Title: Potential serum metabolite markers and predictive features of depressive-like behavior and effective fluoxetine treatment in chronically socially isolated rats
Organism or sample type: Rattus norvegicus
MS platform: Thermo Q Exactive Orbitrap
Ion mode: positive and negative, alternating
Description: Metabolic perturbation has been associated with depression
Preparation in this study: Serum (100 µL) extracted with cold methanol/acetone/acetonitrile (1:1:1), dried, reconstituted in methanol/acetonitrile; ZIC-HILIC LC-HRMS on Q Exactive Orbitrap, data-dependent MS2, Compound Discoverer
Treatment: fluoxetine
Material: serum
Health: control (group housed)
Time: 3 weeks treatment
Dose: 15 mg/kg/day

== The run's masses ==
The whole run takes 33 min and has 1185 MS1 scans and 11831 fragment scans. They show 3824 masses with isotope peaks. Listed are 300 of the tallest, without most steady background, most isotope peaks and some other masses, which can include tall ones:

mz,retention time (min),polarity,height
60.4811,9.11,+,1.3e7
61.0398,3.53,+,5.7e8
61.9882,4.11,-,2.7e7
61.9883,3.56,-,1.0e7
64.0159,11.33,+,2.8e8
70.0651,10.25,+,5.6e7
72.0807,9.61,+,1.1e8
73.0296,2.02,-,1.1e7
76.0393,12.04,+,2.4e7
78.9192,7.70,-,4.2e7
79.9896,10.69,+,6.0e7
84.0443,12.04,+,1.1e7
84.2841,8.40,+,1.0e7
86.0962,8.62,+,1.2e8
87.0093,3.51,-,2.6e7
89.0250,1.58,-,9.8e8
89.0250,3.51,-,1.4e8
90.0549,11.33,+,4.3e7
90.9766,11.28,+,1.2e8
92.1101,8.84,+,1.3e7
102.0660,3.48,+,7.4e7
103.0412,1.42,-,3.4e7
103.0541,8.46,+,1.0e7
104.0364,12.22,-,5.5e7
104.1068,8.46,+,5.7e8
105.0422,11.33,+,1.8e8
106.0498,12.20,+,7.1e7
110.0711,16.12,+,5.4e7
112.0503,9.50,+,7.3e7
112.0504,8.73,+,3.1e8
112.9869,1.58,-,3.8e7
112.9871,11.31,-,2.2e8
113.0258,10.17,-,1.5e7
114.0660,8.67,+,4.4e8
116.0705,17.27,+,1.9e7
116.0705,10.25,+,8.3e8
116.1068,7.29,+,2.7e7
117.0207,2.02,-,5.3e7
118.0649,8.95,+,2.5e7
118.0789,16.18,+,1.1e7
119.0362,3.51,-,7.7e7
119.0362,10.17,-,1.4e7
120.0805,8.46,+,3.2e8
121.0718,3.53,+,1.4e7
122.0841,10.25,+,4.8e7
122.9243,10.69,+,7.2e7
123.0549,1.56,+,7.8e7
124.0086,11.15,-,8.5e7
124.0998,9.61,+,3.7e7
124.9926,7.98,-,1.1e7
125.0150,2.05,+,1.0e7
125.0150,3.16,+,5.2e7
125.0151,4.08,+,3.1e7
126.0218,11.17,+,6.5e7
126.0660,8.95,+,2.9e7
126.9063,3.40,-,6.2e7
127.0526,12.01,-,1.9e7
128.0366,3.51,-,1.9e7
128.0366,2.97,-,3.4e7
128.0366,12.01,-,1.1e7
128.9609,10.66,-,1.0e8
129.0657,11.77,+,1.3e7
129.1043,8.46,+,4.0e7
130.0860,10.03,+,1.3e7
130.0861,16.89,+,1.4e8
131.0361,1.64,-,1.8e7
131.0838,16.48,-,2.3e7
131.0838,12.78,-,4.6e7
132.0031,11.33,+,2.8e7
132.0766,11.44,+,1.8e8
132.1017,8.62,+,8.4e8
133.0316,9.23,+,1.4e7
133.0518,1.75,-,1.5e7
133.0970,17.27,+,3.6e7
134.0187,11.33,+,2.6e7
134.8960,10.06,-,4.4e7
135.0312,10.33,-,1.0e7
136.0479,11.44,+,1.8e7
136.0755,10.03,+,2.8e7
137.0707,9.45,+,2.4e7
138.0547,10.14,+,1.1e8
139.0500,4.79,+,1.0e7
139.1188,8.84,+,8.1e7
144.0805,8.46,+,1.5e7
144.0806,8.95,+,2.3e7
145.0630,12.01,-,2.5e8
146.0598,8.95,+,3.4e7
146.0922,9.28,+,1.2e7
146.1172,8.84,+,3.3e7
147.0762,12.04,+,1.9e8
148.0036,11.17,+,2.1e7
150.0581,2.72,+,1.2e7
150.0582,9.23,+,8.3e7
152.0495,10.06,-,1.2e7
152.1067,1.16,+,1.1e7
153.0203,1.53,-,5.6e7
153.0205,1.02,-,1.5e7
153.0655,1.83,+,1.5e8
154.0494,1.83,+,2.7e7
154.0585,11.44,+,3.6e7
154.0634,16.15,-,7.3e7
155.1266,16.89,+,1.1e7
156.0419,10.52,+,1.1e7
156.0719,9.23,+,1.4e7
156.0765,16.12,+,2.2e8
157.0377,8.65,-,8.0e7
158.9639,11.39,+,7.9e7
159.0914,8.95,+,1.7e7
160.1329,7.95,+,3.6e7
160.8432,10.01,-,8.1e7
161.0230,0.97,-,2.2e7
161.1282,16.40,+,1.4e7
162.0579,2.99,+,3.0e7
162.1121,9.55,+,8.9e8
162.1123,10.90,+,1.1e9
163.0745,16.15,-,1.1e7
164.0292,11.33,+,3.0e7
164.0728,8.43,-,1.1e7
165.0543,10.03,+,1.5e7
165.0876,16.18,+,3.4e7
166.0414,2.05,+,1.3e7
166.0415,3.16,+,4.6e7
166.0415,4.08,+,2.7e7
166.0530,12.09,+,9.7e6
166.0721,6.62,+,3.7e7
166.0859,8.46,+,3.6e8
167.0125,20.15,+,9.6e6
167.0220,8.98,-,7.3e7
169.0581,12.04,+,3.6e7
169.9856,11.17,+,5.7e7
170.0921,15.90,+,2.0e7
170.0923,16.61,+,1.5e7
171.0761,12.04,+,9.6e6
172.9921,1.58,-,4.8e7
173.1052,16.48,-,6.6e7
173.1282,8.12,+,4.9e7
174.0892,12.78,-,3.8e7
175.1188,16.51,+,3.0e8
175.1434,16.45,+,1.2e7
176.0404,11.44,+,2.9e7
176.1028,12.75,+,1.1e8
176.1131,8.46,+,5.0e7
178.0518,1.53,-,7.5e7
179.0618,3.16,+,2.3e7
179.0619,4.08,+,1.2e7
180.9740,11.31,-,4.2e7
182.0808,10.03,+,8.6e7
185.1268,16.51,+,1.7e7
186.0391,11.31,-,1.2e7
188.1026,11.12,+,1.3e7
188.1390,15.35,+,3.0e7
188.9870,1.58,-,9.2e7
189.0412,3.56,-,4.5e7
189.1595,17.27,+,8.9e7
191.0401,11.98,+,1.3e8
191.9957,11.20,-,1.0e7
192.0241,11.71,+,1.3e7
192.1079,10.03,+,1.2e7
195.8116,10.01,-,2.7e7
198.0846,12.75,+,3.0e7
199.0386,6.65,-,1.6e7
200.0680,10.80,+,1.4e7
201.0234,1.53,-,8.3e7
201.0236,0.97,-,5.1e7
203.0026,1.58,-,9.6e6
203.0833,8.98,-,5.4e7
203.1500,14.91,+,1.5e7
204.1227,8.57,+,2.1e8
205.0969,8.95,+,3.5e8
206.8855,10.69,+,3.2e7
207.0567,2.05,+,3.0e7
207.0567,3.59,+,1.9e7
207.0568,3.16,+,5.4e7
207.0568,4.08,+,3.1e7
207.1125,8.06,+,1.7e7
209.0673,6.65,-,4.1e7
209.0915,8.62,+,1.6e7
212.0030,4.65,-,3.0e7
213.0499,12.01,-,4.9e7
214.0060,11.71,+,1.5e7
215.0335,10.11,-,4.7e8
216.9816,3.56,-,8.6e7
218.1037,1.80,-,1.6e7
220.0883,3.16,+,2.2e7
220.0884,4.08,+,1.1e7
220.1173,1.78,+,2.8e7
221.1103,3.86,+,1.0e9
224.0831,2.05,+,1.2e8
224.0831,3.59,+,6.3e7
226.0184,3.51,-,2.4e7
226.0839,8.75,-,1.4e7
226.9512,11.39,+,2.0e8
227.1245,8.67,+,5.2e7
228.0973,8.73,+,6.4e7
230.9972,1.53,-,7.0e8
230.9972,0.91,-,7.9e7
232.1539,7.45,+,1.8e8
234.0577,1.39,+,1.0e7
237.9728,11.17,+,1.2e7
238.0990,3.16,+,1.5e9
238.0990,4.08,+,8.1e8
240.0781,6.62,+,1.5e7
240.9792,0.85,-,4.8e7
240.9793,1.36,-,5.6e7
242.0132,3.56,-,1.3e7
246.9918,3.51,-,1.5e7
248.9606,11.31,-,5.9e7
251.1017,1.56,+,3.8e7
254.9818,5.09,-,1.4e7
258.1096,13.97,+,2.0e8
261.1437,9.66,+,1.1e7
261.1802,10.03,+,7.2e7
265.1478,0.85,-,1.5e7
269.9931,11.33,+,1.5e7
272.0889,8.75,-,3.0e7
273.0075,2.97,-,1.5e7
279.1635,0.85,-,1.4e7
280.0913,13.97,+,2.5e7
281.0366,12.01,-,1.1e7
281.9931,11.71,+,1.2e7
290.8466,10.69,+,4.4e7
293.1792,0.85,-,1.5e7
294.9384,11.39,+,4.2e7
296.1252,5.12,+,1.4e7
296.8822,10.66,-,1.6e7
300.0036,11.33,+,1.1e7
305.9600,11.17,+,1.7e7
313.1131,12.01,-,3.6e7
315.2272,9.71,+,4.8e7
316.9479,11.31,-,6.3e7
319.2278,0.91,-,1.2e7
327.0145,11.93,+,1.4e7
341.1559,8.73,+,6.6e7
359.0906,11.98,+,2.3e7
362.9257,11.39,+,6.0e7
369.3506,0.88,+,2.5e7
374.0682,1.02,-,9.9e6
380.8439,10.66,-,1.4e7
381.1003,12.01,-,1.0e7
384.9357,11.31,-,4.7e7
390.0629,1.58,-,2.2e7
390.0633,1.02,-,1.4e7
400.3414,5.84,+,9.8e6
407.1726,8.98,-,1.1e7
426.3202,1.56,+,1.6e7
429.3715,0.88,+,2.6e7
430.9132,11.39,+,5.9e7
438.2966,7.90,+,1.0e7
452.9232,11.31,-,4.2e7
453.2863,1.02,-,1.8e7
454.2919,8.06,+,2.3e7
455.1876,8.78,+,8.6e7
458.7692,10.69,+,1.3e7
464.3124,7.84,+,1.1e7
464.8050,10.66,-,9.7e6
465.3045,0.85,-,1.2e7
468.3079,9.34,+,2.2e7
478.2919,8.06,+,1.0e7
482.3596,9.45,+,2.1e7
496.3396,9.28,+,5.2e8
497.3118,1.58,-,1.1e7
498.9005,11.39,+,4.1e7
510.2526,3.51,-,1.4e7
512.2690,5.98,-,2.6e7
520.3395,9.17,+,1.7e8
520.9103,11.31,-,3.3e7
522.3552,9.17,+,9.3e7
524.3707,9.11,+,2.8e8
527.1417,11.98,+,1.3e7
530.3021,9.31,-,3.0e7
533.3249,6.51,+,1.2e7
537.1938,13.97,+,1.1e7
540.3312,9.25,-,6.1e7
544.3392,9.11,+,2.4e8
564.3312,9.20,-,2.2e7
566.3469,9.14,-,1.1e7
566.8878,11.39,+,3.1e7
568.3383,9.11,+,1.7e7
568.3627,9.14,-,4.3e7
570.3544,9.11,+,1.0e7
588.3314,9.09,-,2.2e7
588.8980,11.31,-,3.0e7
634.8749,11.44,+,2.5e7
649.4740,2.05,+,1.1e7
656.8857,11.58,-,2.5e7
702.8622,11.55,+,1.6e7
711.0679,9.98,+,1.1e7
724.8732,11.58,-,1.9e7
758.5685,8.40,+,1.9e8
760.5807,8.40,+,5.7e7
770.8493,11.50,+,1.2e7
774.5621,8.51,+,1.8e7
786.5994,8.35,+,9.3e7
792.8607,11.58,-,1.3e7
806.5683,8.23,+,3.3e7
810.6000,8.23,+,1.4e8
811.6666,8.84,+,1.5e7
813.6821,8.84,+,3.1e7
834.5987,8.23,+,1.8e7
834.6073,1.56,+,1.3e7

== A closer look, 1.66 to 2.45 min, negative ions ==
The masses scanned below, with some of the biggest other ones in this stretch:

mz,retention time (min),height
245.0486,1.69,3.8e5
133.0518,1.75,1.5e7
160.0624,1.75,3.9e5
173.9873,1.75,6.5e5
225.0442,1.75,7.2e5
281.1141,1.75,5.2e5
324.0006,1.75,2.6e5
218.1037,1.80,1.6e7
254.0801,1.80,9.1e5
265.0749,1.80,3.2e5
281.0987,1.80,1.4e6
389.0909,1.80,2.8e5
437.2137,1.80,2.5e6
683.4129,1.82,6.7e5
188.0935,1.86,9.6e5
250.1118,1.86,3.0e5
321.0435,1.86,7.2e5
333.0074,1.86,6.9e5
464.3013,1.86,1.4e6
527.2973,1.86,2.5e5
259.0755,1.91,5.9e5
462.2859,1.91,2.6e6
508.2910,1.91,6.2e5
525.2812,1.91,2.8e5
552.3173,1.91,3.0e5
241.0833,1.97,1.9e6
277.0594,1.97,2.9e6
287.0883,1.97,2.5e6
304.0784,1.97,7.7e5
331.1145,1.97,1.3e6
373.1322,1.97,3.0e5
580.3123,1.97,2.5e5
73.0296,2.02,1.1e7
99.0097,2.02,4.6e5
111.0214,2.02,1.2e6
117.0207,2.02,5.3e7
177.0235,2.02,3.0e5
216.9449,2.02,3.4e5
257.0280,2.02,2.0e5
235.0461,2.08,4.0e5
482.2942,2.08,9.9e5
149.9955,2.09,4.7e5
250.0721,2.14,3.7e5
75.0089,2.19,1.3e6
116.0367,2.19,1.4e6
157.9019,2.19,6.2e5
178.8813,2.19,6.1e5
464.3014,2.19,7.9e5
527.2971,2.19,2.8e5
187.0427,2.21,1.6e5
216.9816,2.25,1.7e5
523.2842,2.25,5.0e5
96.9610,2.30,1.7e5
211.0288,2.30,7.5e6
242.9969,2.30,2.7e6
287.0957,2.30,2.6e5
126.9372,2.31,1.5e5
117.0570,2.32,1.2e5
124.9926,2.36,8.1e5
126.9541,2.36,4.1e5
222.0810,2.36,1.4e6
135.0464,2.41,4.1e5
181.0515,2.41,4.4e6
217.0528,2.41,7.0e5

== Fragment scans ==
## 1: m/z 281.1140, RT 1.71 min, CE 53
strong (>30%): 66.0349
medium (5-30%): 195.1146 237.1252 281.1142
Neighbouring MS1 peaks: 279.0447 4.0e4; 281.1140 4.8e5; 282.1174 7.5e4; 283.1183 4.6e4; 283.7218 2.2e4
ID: Best formula C13H18N2O5 as [M-H]-; not identified further.
Peak formulas, by exact mass: 66.0349: C4H4N- | 195.1146: C10H15N2O2- loss of C3H2O3 | 237.1252: C12H17N2O3- loss of CO2 | 281.1142: C13H17N2O5- (precursor)

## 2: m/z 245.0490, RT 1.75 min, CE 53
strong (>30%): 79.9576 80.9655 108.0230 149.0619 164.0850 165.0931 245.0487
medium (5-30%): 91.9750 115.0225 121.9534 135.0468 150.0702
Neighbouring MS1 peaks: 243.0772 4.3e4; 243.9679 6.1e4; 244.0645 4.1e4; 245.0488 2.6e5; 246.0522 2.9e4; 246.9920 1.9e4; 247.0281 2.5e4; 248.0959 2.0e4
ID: Likely formula C10H14O5S ([M-H]-, ion C10H13O5S-).
Chance of each structure for C10H14O5S [M-H]-: (3-tert-butyl-4-hydroxyphenyl) hydrogen sulfate, CC(C)(C)c1cc(OS(=O)(=O)O)ccc1O, p=16% | (2-tert-butyl-4-hydroxyphenyl) hydrogen sulfate, CC(C)(C)c1cc(O)ccc1OS(=O)(=O)O (in silico), p=7% | not listed, p=77%
Peak formulas, by exact mass: 80.9655: HO3S- loss of C10H12O2 | 108.0230: C6H4O2-• | 115.0225: C5H7OS- loss of C5H6O4 | 149.0619: C9H9O2- loss of CH4O3S | 164.0850: C10H12O2-• | 165.0931: C10H13O2- loss of SO3 | 245.0487: C10H13O5S- (precursor)

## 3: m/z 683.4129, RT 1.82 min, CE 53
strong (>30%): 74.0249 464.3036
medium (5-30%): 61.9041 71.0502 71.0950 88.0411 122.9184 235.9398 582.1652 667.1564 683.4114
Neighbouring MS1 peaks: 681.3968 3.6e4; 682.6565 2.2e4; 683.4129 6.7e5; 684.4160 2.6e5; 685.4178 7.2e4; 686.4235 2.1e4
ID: Candidate ion formulas, none certain: C35H59N2O11- 0.12. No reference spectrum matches.

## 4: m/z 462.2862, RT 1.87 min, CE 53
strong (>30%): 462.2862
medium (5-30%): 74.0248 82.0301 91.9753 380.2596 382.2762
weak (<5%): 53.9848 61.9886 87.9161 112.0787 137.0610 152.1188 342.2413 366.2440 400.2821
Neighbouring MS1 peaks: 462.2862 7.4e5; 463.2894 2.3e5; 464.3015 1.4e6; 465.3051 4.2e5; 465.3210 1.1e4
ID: Ion formula probably C26H40NO6-. Another ion of the same compound would help confirm this.
Peak formulas, by exact mass: 74.0248: C2H4NO2- | 82.0301: C4H4NO- | 137.0610: C8H9O2- | 366.2440: C24H32NO2- | 380.2596: C25H34NO2- | 382.2762: C25H36NO2- loss of CH4O4 | 462.2862: C26H40NO6- (precursor)

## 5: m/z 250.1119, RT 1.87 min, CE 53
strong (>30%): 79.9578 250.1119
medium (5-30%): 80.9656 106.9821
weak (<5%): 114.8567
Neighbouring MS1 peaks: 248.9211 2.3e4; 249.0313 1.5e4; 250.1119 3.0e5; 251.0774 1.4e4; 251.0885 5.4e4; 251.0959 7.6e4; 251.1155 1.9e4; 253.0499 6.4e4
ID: Reads as calcium adduct ion (CaC12H20NO2-).

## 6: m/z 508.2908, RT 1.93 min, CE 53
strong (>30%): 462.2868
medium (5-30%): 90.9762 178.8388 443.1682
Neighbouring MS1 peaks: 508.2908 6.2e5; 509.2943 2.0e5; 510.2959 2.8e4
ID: Appears at about the same time as scan 4, and the two masses fit one molecule, C26H41NO6, as [M-H]- there and [M+HCOO]- here. That would make the ion C27H42NO8-.
Peak formulas, by exact mass: 462.2868: C26H40NO6- loss of CH2O2

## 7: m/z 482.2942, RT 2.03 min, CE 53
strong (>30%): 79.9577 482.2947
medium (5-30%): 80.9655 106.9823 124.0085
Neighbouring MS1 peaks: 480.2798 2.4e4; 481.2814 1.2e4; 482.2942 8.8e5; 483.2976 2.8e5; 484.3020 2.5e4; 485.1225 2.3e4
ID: Likely formula C26H45NO5S ([M-H]-, ion C26H44NO5S-). Class: Steroids and steroid derivatives.
Chance of each structure for C26H45NO5S [M-H]-: CC(CCC(=O)O)C1CCC2C3CCC4CC(NCCS(=O)(=O)O)CCC4(C)C3CCC12C, p=16% | CC(CCC(=O)NCCS(=O)(=O)O)C1CCC2C3C(O)CC4CCCCC4(C)C3CCC12C, p=12% | Taurolithocholic acid, CC(CCC(=O)NCCS(=O)(=O)O)C1CCC2C3CCC4CC(O)CCC4(C)C3CCC12C, p=5% | not listed, p=67%
Peak formulas, by exact mass: 80.9655: HO3S- | 124.0085: C2H6NO3S- | 482.2947: C26H44NO5S- (precursor)

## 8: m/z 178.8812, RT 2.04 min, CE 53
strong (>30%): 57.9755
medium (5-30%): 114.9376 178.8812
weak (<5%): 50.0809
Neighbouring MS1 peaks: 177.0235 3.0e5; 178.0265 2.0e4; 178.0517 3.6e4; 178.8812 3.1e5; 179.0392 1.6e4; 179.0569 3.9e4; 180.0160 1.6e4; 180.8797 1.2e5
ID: Reads as inorganic or metal-containing ion. This scan alone may not settle the call.

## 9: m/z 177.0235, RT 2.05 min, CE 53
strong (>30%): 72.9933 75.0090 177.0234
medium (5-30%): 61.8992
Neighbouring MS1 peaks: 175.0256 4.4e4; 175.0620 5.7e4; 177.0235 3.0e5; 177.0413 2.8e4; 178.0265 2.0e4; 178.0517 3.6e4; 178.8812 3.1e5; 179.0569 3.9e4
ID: Ion formula probably C7H5N4S-. Much of the strong signal is not assigned to this ion.

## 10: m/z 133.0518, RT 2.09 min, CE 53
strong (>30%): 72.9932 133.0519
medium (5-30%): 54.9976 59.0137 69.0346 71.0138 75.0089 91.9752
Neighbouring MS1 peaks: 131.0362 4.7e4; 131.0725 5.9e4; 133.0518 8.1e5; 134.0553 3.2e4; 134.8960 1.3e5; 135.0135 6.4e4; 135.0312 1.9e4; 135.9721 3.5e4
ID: Formula: undetermined. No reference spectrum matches.

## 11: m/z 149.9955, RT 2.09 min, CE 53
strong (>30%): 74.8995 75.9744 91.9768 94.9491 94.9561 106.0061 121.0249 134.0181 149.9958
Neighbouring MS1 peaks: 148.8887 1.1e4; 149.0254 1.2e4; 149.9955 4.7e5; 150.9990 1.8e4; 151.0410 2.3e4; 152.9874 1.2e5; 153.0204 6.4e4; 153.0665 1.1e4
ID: Reads as inorganic or metal-containing ion.

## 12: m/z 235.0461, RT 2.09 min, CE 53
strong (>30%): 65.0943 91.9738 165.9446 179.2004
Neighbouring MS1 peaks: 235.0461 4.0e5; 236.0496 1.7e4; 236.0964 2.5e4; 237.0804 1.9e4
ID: The ion is C8H11O8-. This scan alone may not settle the call. Much of the strong signal is not assigned to this ion.

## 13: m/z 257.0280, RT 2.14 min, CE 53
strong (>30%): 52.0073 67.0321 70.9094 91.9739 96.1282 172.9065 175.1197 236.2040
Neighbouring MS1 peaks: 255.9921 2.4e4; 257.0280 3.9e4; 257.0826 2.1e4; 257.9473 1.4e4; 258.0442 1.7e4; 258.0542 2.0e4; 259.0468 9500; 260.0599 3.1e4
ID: Ion formula probably C8H10NaO8-. Another ion of the same compound would help confirm this. Much of the strong signal is not assigned to this ion.

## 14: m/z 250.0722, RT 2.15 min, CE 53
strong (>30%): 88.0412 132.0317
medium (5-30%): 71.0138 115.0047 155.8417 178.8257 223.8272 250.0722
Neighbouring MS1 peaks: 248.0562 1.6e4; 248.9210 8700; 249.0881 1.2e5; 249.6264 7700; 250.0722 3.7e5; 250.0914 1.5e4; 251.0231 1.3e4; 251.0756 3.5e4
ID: Likely Phenylacetylaspartic acid, O=C(O)CC(NC(=O)Cc1ccccc1)C(=O)O (C12H13NO5, [M-H]-). Class: Carboxylic acids and derivatives.
Chance of each structure for C12H13NO5 [M-H]-: Phenylacetylaspartic acid, O=C(O)CC(NC(=O)Cc1ccccc1)C(=O)O, p=84% | not listed, p=16%
Peak formulas, by exact mass: 71.0138: C3H3O2- loss of C9H9NO3 | 88.0412: C3H6NO2- loss of C9H6O3 | 115.0047: C4H3O4- loss of C8H9NO | 250.0722: C12H12NO5- (precursor)

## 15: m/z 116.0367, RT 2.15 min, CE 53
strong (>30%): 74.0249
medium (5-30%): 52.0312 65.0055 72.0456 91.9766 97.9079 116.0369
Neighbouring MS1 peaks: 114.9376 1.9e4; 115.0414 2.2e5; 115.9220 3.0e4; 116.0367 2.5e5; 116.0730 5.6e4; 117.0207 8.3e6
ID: Formula: undetermined. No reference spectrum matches.

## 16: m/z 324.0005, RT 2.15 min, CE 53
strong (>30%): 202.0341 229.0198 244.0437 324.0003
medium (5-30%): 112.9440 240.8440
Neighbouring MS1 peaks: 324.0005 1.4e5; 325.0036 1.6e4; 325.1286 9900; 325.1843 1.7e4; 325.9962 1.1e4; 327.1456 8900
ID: Ion formula probably C13H10NO5S2-.
Chance of each structure for C13H11NO5S2 [M-H]-: CN1c2ccccc2S(=O)c2cc(OS(=O)(=O)O)ccc21 (in silico), p=11% | not listed, p=89%
Peak formulas, by exact mass: 202.0341: C11H8NOS- loss of C2H2O4S | 244.0437: C13H10NO2S- loss of SO3 | 324.0003: C13H10NO5S2- (precursor)

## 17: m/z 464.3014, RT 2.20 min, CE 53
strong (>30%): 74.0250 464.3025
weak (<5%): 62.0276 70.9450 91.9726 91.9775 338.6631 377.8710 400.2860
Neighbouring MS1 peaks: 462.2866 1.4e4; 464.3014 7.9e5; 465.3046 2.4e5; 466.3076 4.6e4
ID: Likely formula C26H43NO6 ([M-H]-, ion C26H42NO6-).
Peak formulas, by exact mass: 74.0250: C2H4NO2- | 464.3025: C26H42NO6- (precursor)

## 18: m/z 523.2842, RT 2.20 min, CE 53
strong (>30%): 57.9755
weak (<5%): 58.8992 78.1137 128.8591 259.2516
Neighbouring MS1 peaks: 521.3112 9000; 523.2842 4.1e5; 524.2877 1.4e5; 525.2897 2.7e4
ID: Candidate ion formulas, none certain: C27H43N2O6S- 0.50. The first would be C27H44N2O6S as [M-H]-. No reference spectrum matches.

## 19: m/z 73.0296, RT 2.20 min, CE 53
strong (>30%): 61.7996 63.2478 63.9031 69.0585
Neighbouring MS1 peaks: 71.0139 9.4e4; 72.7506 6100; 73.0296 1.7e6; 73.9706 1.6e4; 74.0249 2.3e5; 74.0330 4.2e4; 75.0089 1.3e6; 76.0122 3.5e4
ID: Ion formula probably C3H5O2-. This scan alone may not settle the call. Much of the strong signal is not assigned to this ion.

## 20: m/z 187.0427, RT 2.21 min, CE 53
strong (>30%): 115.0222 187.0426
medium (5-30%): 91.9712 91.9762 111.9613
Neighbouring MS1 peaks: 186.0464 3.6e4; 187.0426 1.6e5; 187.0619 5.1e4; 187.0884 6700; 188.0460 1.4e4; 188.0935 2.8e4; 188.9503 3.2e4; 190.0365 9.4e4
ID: Likely formula C8H12O3S ([M-H]-, ion C8H11O3S-). This scan alone may not settle the call.
Peak formulas, by exact mass: 115.0222: C5H7OS- loss of C3H4O2 | 187.0426: C8H11O3S- (precursor)

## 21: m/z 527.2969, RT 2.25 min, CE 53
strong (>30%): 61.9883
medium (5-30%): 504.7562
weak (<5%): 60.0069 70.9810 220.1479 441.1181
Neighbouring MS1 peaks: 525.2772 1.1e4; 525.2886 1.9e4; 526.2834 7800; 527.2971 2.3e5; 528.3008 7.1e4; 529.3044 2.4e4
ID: Comes out with scan 17, and together they fit one molecule, C26H43NO6, as [M-H]- there and [M+NO3]- here. Without that clue: Candidate ion formulas, none certain: C26H43N2O9- 0.24. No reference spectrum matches.

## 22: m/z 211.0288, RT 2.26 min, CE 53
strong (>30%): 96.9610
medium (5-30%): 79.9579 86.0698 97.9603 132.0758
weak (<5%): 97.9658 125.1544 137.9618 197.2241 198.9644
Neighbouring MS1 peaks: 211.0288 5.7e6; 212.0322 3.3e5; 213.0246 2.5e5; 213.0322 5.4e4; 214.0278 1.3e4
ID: Reads as inorganic or metal-containing ion.

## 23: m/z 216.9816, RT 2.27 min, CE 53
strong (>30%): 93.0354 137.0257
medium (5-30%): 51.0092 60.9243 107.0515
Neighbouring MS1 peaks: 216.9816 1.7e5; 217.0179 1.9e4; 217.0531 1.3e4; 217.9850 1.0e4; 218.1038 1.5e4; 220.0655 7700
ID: Ion formula probably C7H5O6S-.
Peak formulas, by exact mass: 93.0354: C6H5O- loss of CO5S | 137.0257: C7H5O3- loss of SO3

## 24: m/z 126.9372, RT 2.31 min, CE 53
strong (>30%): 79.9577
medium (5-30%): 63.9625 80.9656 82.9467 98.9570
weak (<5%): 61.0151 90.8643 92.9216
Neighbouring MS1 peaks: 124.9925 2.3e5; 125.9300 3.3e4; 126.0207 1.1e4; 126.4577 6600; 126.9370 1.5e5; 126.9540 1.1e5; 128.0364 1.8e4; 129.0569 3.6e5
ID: Reads as inorganic or metal-containing ion.

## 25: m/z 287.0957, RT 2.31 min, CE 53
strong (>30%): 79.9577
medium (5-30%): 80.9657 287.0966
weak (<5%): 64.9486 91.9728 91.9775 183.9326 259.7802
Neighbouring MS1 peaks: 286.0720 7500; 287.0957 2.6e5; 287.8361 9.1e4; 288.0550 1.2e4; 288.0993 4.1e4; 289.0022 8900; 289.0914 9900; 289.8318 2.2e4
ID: Likely formula C13H20O5S ([M-H]-, ion C13H19O5S-).
Peak formulas, by exact mass: 80.9657: HO3S- | 287.0966: C13H19O5S- (precursor)

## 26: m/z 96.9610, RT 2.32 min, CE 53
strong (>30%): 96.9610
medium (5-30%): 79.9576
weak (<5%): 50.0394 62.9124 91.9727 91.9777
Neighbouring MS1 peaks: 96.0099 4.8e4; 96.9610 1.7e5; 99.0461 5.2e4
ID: Reads as inorganic or metal-containing ion.

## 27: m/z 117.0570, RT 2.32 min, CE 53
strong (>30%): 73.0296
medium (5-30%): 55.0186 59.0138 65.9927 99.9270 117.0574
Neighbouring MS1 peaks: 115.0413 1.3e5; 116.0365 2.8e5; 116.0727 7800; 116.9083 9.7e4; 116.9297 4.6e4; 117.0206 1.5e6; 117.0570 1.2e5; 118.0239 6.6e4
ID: Formula: undetermined. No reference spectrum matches. The spectrum may be mixed.

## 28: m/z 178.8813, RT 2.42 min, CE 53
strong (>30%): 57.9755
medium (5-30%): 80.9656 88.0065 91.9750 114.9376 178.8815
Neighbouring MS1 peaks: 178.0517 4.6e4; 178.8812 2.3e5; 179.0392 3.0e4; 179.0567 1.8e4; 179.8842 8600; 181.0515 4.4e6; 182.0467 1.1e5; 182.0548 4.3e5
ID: Reads as inorganic or metal-containing ion.

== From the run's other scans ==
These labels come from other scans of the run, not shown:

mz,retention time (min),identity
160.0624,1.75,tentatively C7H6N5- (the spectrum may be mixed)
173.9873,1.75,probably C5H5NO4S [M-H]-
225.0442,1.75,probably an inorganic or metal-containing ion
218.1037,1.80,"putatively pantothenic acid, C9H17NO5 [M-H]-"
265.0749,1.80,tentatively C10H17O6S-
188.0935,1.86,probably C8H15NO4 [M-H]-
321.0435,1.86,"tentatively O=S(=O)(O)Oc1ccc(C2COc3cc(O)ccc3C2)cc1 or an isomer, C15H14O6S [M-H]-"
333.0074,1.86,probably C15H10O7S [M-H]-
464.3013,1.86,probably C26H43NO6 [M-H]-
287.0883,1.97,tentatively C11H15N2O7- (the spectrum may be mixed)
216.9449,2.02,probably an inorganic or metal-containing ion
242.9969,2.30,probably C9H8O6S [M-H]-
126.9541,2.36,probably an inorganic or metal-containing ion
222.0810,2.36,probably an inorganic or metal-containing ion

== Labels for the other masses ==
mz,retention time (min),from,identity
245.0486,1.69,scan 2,probably C10H14O5S [M-H]-
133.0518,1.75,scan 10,unknown
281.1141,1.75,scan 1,probably C13H18N2O5 [M-H]-
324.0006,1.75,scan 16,tentatively C13H10NO5S2-
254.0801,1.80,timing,probably [M+Cl]- of the molecule that gives 218.1037 (putatively pantothenic acid)
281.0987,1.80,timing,probably [M+NO3]- of the molecule that gives 218.1037 (putatively pantothenic acid)
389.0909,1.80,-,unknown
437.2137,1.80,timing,probably [2M-H]- of the molecule that gives 218.1037 (putatively pantothenic acid)
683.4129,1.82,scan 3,unknown
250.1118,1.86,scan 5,probably a calcium adduct ion
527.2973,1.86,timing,probably [M+NO3]- of the molecule that gives 464.3013 (C26H43NO6)
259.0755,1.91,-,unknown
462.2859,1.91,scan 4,"tentatively C26H40NO6-, which with 508.2910 and 525.2812 fits [M-H]- of C26H41NO6"
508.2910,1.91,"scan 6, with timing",probably [M+HCOO]- of the molecule that gives 462.2859 (tentatively C26H41NO6)
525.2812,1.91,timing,probably [M+NO3]- of the molecule that gives 462.2859 (tentatively C26H41NO6)
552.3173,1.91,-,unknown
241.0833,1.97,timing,probably [M-H]- of the molecule that gives 287.0883 (tentatively C10H14N2O5)
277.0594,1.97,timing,probably [M+Cl]- of the molecule that gives 287.0883 (tentatively C10H14N2O5)
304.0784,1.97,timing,probably [M+NO3]- of the molecule that gives 287.0883 (tentatively C10H14N2O5)
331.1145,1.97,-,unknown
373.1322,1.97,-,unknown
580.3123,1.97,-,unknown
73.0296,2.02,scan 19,tentatively C3H5O2- (the spectrum may be mixed)
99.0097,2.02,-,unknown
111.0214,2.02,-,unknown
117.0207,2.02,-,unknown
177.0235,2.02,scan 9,tentatively C7H5N4S- (the spectrum may be mixed)
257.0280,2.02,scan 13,tentatively C8H10NaO8- (the spectrum may be mixed)
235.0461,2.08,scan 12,probably C8H11O8- (the spectrum may be mixed)
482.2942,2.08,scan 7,probably C26H45NO5S [M-H]-
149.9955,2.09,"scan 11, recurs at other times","probably an inorganic or metal-containing ion (perhaps background, or a peak's tail)"
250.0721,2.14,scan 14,"likely Phenylacetylaspartic acid, C12H13NO5 [M-H]-"
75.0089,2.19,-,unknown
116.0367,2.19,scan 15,unknown
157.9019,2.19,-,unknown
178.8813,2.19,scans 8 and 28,probably an inorganic or metal-containing ion
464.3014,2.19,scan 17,probably C26H43NO6 [M-H]-
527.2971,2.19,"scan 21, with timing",probably [M+NO3]- of the molecule that gives 464.3014 (C26H43NO6)
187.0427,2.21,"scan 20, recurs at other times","probably C8H12O3S [M-H]- (perhaps background, or a peak's tail)"
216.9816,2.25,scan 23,tentatively C7H5O6S-
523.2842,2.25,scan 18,unknown
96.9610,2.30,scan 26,probably an inorganic or metal-containing ion
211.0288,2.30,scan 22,probably an inorganic or metal-containing ion
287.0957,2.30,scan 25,probably C13H20O5S [M-H]-
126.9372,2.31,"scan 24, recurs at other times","probably an inorganic or metal-containing ion (perhaps background, or a peak's tail)"
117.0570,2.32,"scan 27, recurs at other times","unknown (perhaps background, or a peak's tail)"
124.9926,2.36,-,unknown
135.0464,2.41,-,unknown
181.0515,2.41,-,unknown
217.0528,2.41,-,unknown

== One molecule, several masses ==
- At 1.80 min, 4 masses probably come from one molecule, putatively pantothenic acid (C9H17NO5): 218.1037 [M-H]-, 254.0801 [M+Cl]-, 281.0987 [M+NO3]- and 437.2137 [2M-H]-.
- At 1.86 min, 2 masses probably come from one molecule, C26H43NO6: 464.3013 [M-H]- and 527.2973 [M+NO3]-.
- At 1.91 min, 3 masses probably come from one molecule, C26H41NO6: 462.2859 [M-H]-, 508.2910 [M+HCOO]- and 525.2812 [M+NO3]-.
- At 1.97 min, 4 masses probably come from one molecule, C10H14N2O5: 287.0883 [M+HCOO]-, 241.0833 [M-H]-, 277.0594 [M+Cl]- and 304.0784 [M+NO3]-.
- At 2.19 min, 2 masses probably come from one molecule, C26H43NO6: 464.3014 [M-H]- and 527.2971 [M+NO3]-.